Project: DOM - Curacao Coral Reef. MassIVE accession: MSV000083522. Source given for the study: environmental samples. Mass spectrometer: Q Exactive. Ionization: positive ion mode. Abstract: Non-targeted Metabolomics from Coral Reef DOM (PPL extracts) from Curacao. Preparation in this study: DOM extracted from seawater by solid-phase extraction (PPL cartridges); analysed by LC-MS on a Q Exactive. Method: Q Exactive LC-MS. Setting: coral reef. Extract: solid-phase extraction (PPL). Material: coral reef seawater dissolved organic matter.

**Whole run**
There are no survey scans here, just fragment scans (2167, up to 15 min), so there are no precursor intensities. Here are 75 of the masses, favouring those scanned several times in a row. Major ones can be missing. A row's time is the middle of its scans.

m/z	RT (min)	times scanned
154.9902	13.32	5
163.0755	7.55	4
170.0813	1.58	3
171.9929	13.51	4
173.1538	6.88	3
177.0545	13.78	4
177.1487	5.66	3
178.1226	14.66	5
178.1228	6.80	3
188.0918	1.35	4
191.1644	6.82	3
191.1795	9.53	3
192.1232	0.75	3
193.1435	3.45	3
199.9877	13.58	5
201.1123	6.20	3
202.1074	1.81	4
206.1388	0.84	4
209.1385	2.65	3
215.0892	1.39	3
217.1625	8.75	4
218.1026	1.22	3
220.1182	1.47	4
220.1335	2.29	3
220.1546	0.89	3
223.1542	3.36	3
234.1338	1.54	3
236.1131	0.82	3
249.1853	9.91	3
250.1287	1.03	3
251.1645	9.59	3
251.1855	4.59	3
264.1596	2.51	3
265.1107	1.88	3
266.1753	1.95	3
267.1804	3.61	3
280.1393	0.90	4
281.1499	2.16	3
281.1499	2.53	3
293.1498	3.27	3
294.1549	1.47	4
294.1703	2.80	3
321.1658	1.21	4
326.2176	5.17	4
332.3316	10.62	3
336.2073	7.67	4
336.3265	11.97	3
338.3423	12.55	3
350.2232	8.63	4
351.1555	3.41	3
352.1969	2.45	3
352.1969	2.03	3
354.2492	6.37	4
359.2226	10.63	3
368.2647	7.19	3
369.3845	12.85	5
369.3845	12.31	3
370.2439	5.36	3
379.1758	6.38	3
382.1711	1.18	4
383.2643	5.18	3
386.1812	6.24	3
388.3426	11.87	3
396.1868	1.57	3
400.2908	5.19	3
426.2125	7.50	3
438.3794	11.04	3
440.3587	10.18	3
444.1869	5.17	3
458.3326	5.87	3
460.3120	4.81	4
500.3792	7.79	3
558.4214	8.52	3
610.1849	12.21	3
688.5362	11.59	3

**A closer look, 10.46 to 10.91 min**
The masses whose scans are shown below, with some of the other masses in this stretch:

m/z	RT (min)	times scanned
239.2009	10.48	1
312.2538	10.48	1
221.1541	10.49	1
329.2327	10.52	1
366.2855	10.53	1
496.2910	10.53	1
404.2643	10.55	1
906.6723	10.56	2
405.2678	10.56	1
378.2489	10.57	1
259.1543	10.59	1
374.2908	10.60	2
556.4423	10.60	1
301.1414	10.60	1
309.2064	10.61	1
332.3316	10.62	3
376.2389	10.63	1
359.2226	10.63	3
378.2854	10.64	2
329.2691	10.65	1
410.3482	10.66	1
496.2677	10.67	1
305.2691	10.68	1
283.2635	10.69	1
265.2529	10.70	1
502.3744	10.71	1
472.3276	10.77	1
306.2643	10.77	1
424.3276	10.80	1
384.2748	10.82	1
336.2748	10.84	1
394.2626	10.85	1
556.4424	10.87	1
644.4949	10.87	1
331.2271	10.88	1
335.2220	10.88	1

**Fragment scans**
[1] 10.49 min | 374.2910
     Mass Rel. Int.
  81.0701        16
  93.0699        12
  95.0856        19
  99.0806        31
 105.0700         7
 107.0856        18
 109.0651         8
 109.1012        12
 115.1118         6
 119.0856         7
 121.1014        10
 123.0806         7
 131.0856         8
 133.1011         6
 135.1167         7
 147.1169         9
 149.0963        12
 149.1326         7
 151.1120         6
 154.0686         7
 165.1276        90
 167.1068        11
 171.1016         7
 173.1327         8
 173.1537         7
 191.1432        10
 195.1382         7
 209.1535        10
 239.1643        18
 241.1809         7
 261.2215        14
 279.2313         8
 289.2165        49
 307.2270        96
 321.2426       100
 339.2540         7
Ion formula probably C20H40NO5+. Confidence 0.54.
Peak assignments: 339.2540: C20H35O4+ (H2O + NH3 lost) | 321.2426: C20H33O3+ (2 H2O + NH3 lost) | 307.2270: C19H31O3+ | 289.2165: C19H29O2+ | 279.2313: C18H31O2+ | 261.2215: C18H29O+ | 195.1382: C12H19O2+ | 191.1432: C13H19O+ | 173.1537: C10H21O2+ | 173.1327: C13H17+ | 171.1016: C9H15O3+ | 167.1068: C10H15O2+ | 165.1276: C11H17O+ | 151.1120: C10H15O+ | 149.1326: C11H17+ | 149.0963: C10H13O+ | 147.1169: C11H15+ | 135.1167: C10H15+ | 133.1011: C10H13+ | 131.0856: C10H11+ | 123.0806: C8H11O+ | 121.1014: C9H13+ | 119.0856: C9H11+ | 115.1118: C7H15O+ | 109.1012: C8H13+ | 109.0651: C7H9O+ | 107.0856: C8H11+ | 105.0700: C8H9+ | 99.0806: C6H11O+ | 95.0856: C7H11+ | 93.0699: C7H9+ | 81.0701: C6H9+

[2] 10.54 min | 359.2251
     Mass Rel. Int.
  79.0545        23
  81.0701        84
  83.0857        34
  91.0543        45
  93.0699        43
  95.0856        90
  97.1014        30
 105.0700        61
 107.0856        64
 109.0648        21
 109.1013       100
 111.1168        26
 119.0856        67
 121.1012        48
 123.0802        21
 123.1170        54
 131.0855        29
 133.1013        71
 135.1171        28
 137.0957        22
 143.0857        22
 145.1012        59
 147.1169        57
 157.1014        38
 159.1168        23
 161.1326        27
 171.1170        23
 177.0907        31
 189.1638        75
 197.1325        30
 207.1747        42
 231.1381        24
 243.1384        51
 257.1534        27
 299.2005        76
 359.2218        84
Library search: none. Candidate ion formulas, none certain: C19H35O4S+, score 0.37. Fragments with one fitting formula: 171.1170 C13H15+, 161.1326 C12H17+, 159.1168 C12H15+, 157.1014 C12H13+, 147.1169 C11H15+, 145.1012 C11H13+, 143.0857 C11H11+, 137.0957 C9H13O+, 135.1171 C10H15+, 133.1013 C10H13+, 131.0855 C10H11+, 123.1170 C9H15+, 123.0802 C8H11O+, 121.1012 C9H13+, 119.0856 C9H11+, 111.1168 C8H15+, 109.1013 C8H13+, 109.0648 C7H9O+, 107.0856 C8H11+, 105.0700 C8H9+, 97.1014 C7H13+, 95.0856 C7H11+, 93.0699 C7H9+, 91.0543 C7H7+, 83.0857 C6H11+, 81.0701 C6H9+, 79.0545 C6H7+.

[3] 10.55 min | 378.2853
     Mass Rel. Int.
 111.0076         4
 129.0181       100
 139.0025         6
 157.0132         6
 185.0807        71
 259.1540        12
C19H40NO6+; most likely C19H36O6 as [M+NH4]+. No structure assigned. Confidence 0.76.
Peak assignments: 185.0807: C9H13O4+ | 129.0181: C5H5O4+ | 111.0076: C5H3O3+

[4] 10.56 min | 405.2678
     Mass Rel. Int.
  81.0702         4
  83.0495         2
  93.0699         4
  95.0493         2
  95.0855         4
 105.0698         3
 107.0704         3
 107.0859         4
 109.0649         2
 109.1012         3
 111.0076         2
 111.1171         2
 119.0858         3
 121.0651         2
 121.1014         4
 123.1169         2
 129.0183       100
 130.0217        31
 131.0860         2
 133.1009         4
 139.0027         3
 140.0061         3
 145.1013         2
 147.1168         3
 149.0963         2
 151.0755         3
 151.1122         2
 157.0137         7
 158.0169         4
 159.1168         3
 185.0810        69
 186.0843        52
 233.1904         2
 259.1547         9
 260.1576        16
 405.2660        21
C20H38NO7+; most likely C20H34O7 as [M+NH4]+. No structure assigned. Confidence 0.79. Class: Carboxylic acids and derivatives. What was isolated is the M+1 isotope of that ion.

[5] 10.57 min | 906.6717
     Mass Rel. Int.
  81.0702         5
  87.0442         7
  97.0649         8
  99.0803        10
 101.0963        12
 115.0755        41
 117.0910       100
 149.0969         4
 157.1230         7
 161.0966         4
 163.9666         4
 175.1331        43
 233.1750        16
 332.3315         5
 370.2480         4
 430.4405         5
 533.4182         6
Likely CC(O)COC(C)COC(C)COC(C)COC(C)COC(C)COC(C)COC(C)COC(C)COC(C)COC(C)COC(C)COC(C)COC(C)COC(C)CO (C45H92O16, [M+NH4]+). Confidence 0.76. Class: Organooxygen compounds.
Chance of each structure for C45H92O16 [M+NH4]+: CC(O)COC(C)COC(C)COC(C)COC(C)COC(C)COC(C)COC(C)COC(C)COC(C)COC(C)COC(C)COC(C)COC(C)COC(C)CO 0.76 | none of these 0.24
Peak assignments: 430.4405: C30H56N+ | 332.3315: C23H42N+ | 233.1750: C12H25O4+ | 175.1331: C9H19O3+ | 161.0966: C11H13O+ | 157.1230: C9H17O2+ | 149.0969: C10H13O+ | 117.0910: C6H13O2+ | 115.0755: C6H11O2+ | 101.0963: C6H13O+ | 99.0803: C6H11O+ | 97.0649: C6H9O+ | 87.0442: C4H7O2+ | 81.0702: C6H9+

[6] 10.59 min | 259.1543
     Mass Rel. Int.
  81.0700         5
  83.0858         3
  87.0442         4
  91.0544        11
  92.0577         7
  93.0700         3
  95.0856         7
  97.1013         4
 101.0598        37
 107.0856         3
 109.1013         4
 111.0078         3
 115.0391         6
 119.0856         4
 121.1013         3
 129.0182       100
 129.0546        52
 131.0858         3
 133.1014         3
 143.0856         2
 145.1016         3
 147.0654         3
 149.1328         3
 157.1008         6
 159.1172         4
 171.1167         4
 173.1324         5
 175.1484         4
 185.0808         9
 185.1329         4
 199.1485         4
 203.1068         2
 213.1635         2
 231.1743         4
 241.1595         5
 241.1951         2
Ion formula probably C13H23O5+. Confidence 0.57.
Peak assignments: 185.0808: C9H13O4+ (C4H10O lost) | 159.1172: C12H15+ | 157.1008: C12H13+ | 129.0546: C6H9O3+ | 129.0182: C5H5O4+ | 115.0391: C5H7O3+ | 101.0598: C5H9O2+ | 97.1013: C7H13+ | 95.0856: C7H11+ | 91.0544: C7H7+ | 87.0442: C4H7O2+ | 81.0700: C6H9+

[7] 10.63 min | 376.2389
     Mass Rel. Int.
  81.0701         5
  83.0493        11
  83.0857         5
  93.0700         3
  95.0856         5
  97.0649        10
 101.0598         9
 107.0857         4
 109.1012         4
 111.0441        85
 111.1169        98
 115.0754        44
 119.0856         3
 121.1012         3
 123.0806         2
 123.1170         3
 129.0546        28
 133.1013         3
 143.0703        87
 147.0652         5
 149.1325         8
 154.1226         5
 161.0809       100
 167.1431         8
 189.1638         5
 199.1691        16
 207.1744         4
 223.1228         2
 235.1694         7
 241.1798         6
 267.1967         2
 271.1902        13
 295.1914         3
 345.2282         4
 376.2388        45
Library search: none. No formula scored well. Fragments with one fitting formula: 167.1431 C11H19O+, 161.0809 C7H13O4+, 149.1325 C11H17+, 143.0703 C7H11O3+, 129.0546 C6H9O3+, 115.0754 C6H11O2+, 111.1169 C8H15+, 111.0441 C6H7O2+, 101.0598 C5H9O2+, 97.0649 C6H9O+, 95.0856 C7H11+, 83.0493 C5H7O+.

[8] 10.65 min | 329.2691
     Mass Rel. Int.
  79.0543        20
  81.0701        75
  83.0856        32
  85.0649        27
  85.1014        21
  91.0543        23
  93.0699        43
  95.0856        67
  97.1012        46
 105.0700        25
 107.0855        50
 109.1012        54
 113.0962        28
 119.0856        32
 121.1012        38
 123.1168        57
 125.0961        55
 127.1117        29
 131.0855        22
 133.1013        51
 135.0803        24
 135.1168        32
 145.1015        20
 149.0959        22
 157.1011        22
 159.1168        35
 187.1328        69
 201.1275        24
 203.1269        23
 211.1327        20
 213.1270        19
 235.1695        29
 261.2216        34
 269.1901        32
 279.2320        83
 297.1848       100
Ion formula probably C19H37O4+. Confidence 0.54.
Peak assignments: 279.2320: C18H31O2+ | 261.2216: C18H29O+ | 203.1269: C10H19O4+ | 187.1328: C10H19O3+ | 159.1168: C12H15+ | 157.1011: C12H13+ | 149.0959: C10H13O+ | 145.1015: C11H13+ | 135.1168: C10H15+ | 135.0803: C9H11O+ | 133.1013: C10H13+ | 131.0855: C10H11+ | 127.1117: C8H15O+ | 125.0961: C8H13O+ | 123.1168: C9H15+ | 121.1012: C9H13+ | 119.0856: C9H11+ | 113.0962: C7H13O+ | 109.1012: C8H13+ | 107.0855: C8H11+ | 105.0700: C8H9+ | 97.1012: C7H13+ | 95.0856: C7H11+ | 93.0699: C7H9+ | 91.0543: C7H7+ | 85.1014: C6H13+ | 85.0649: C5H9O+ | 83.0856: C6H11+ | 81.0701: C6H9+ | 79.0543: C6H7+

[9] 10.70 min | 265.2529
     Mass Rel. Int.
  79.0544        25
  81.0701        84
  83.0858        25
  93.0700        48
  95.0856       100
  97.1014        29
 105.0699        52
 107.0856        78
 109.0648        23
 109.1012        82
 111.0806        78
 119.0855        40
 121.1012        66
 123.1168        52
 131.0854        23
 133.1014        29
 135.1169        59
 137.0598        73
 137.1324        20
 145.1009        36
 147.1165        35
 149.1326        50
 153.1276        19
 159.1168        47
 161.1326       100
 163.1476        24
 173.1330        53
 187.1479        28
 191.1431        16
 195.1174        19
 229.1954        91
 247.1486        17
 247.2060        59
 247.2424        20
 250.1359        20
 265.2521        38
Ion formula C18H33O+; adduct and structure open. Confidence 0.96.
Peak assignments: 265.2521: C18H33O+ precursor | 247.2424: C18H31+ (H2O lost) | 163.1476: C12H19+ | 153.1276: C10H17O+ | 149.1326: C11H17+ | 137.1324: C10H17+ | 135.1169: C10H15+ | 133.1014: C10H13+ | 123.1168: C9H15+ | 121.1012: C9H13+ | 119.0855: C9H11+ | 111.0806: C7H11O+ | 109.1012: C8H13+ | 109.0648: C7H9O+ | 107.0856: C8H11+ | 105.0699: C8H9+ | 97.1014: C7H13+ | 95.0856: C7H11+ | 93.0700: C7H9+ | 83.0858: C6H11+ | 81.0701: C6H9+ | 79.0544: C6H7+

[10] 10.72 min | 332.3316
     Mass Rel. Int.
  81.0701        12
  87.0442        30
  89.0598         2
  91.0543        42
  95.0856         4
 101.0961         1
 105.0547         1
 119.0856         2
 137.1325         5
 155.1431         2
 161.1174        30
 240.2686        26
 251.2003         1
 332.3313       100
[M]+ of C23H42N; a weak lead is Benzyl-dimethyl-tetradecylammonium, CCCCCCCCCCCCCC[N+](C)(C)Cc1ccccc1 or something close to it. Confidence 0.56. Class: Benzene and substituted derivatives.
Peak assignments: 332.3313: C23H42N+ precursor | 240.2686: C16H34N+ (C7H8 lost) | 137.1325: C10H17+ | 119.0856: C9H11+ | 95.0856: C7H11+ | 91.0543: C7H7+ | 81.0701: C6H9+

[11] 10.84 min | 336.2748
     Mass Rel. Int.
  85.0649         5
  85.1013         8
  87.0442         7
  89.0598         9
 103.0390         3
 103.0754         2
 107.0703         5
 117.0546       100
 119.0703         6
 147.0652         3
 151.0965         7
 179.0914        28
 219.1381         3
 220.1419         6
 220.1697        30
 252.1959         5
Ion formula C17H38NO5+; adduct and structure open. Confidence 1.00.
Peak assignments: 252.1959: C15H26NO2+ | 220.1697: C14H22NO+ | 179.0914: C7H15O5+ | 151.0965: C6H15O4+ | 119.0703: C5H11O3+ | 117.0546: C5H9O3+ | 107.0703: C4H11O3+ | 87.0442: C4H7O2+ | 85.1013: C6H13+ | 85.0649: C5H9O+

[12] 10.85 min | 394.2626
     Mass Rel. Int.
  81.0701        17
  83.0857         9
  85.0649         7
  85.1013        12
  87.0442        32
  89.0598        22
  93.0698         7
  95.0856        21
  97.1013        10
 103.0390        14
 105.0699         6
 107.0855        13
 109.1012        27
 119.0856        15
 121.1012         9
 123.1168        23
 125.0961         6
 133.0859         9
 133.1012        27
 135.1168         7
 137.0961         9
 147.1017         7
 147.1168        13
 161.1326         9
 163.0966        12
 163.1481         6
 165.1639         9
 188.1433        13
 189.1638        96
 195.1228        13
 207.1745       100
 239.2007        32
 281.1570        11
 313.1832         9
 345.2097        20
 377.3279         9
Ion formula probably C19H40NO5S+. Confidence 0.54.
Peak assignments: 345.2097: C18H33O4S+ | 313.1832: C17H29O3S+ | 281.1570: C16H25O2S+ | 239.2007: C15H27O2+ | 207.1745: C14H23O+ | 195.1228: C8H19O5+ | 189.1638: C14H21+ | 188.1433: C13H18N+ | 165.1639: C12H21+ | 163.1481: C12H19+ | 163.0966: C7H15O4+ | 161.1326: C12H17+ | 147.1168: C11H15+ | 147.1017: C7H15O3+ | 137.0961: C9H13O+ | 135.1168: C10H15+ | 133.1012: C10H13+ | 125.0961: C8H13O+ | 123.1168: C9H15+ | 121.1012: C9H13+ | 119.0856: C9H11+ | 109.1012: C8H13+ | 107.0855: C8H11+ | 105.0699: C8H9+ | 103.0390: C4H7O3+ | 97.1013: C7H13+ | 95.0856: C7H11+ | 93.0698: C7H9+ | 87.0442: C4H7O2+ | 85.1013: C6H13+ | 85.0649: C5H9O+ | 83.0857: C6H11+ | 81.0701: C6H9+

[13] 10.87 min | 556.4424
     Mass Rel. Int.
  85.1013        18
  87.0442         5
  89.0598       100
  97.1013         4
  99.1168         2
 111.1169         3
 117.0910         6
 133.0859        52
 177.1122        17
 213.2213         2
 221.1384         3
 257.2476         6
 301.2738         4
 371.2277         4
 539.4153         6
[M+NH4]+ of C28H58O9; a weak lead is Octaethylene glycol monododecyl ether, CCCCCCCCCCCCOCCOCCOCCOCCOCCOCCOCCOCCO or something close to it. Confidence 0.58. Class: Organooxygen compounds.
Peak assignments: 539.4153: C28H59O9+ (NH3 lost) | 257.2476: C16H33O2+ | 177.1122: C8H17O4+ | 133.0859: C6H13O3+ | 117.0910: C6H13O2+ | 89.0598: C4H9O2+ | 87.0442: C4H7O2+ | 85.1013: C6H13+

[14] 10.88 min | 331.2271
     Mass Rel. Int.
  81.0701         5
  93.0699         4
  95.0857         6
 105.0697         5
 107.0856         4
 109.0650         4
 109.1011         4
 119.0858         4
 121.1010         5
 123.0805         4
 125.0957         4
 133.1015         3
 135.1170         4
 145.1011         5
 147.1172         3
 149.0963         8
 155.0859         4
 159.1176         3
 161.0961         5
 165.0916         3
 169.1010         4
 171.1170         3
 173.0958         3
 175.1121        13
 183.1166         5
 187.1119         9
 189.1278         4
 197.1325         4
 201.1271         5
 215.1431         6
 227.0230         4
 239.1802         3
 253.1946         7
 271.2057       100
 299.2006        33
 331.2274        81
C21H31O3+; most likely C21H30O3 as [M+H]+. No structure assigned. Confidence 0.91.
Chance of each structure for C21H30O3 [M+H]+: COC(=O)C1(C)CCCC2(C)C3CC4C(=O)CC3(C=C4C)CCC12 0.08 | COC(=O)C1(C)CCCC2(C)C1CCC1=CC(=O)C3(C)CCC12C3 0.08 | C=CC1(C)CCC2=C(CCC3C(C)(C(=O)OC)CCCC23C)C1=O 0.07 | none of these 0.77
Peak assignments: 331.2274: C21H31O3+ precursor | 299.2006: C20H27O2+ (CH4O lost) | 271.2057: C19H27O+ (C2H4O2 lost) | 253.1946: C19H25+ (C2H6O3 lost) | 215.1431: C15H19O+ | 201.1271: C14H17O+ | 189.1278: C13H17O+ | 187.1119: C13H15O+ | 183.1166: C14H15+ | 175.1121: C12H15O+ | 169.1010: C13H13+ | 161.0961: C11H13O+ | 149.0963: C10H13O+ | 145.1011: C11H13+ | 123.0805: C8H11O+ | 121.1010: C9H13+ | 119.0858: C9H11+ | 109.1011: C8H13+ | 105.0697: C8H9+ | 95.0857: C7H11+ | 93.0699: C7H9+ | 81.0701: C6H9+

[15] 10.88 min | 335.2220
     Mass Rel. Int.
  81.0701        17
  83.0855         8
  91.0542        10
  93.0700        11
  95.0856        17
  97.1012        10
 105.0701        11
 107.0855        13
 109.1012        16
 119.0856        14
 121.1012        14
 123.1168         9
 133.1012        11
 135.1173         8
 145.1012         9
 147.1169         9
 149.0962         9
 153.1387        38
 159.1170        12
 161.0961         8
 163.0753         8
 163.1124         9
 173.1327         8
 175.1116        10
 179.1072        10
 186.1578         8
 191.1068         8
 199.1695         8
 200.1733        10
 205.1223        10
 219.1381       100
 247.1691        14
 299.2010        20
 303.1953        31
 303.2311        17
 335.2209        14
C20H31O4+; most likely C20H30O4 as [M+H]+. No structure assigned. Confidence 0.80.
Peak assignments: 335.2209: C20H31O4+ precursor | 303.1953: C19H27O3+ (CH4O lost) | 299.2010: C20H27O2+ (2 H2O lost) | 247.1691: C16H23O2+ (C4H8O2 lost) | 219.1381: C14H19O2+ | 205.1223: C13H17O2+ | 199.1695: C12H23O2+ | 191.1068: C12H15O2+ | 179.1072: C11H15O2+ | 175.1116: C12H15O+ | 173.1327: C13H17+ | 163.1124: C11H15O+ | 163.0753: C10H11O2+ | 161.0961: C11H13O+ | 159.1170: C12H15+ | 149.0962: C10H13O+ | 147.1169: C11H15+ | 145.1012: C11H13+ | 135.1173: C10H15+ | 133.1012: C10H13+ | 123.1168: C9H15+ | 121.1012: C9H13+ | 119.0856: C9H11+ | 109.1012: C8H13+ | 107.0855: C8H11+ | 105.0701: C8H9+ | 97.1012: C7H13+ | 95.0856: C7H11+ | 93.0700: C7H9+ | 91.0542: C7H7+ | 83.0855: C6H11+ | 81.0701: C6H9+

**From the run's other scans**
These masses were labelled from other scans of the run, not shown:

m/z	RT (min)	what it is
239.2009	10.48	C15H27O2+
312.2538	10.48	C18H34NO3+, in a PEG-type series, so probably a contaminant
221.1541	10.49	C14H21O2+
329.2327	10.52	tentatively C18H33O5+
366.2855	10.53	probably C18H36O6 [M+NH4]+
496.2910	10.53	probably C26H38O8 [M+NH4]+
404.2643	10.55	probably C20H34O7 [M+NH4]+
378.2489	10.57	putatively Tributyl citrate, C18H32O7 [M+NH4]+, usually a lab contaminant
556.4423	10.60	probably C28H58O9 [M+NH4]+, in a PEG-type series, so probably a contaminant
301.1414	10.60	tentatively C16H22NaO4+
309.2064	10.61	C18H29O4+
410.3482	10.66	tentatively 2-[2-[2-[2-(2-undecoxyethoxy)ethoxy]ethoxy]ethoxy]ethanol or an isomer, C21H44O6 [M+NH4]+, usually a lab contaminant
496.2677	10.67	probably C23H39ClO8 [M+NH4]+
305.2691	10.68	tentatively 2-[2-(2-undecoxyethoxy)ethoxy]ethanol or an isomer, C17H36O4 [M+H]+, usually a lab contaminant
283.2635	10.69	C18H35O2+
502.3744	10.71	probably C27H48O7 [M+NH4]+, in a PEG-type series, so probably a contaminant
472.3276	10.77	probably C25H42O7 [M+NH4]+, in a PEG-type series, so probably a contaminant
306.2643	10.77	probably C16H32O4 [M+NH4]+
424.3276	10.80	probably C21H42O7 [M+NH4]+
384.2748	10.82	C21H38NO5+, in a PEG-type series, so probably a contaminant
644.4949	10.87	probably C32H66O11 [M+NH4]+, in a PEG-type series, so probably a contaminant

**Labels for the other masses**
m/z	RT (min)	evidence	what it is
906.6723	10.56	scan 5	likely CC(O)COC(C)COC(C)COC(C)COC(C)COC(C)COC(C)COC(C)COC(C)COC(C)COC(C)COC(C)COC(C)COC(C)COC(C)CO, C45H92O16 [M+NH4]+, usually a lab contaminant
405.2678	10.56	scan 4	perhaps an isotope peak of C20H38NO7+
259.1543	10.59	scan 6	tentatively C13H23O5+
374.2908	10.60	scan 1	tentatively C20H40NO5+
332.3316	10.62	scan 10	tentatively Benzyl-dimethyl-tetradecylammonium or an isomer, C23H42N [M]+, usually a lab contaminant
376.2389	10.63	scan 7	unassigned
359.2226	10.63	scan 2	unassigned
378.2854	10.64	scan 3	probably C19H36O6 [M+NH4]+
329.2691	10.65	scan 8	tentatively C19H37O4+
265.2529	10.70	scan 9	C18H33O+
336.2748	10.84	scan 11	C17H38NO5+
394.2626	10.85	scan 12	tentatively C19H40NO5S+
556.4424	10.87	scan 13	tentatively Octaethylene glycol monododecyl ether or an isomer, C28H58O9 [M+NH4]+, usually a lab contaminant
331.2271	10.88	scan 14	probably C21H30O3 [M+H]+
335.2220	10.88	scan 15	probably C20H30O4 [M+H]+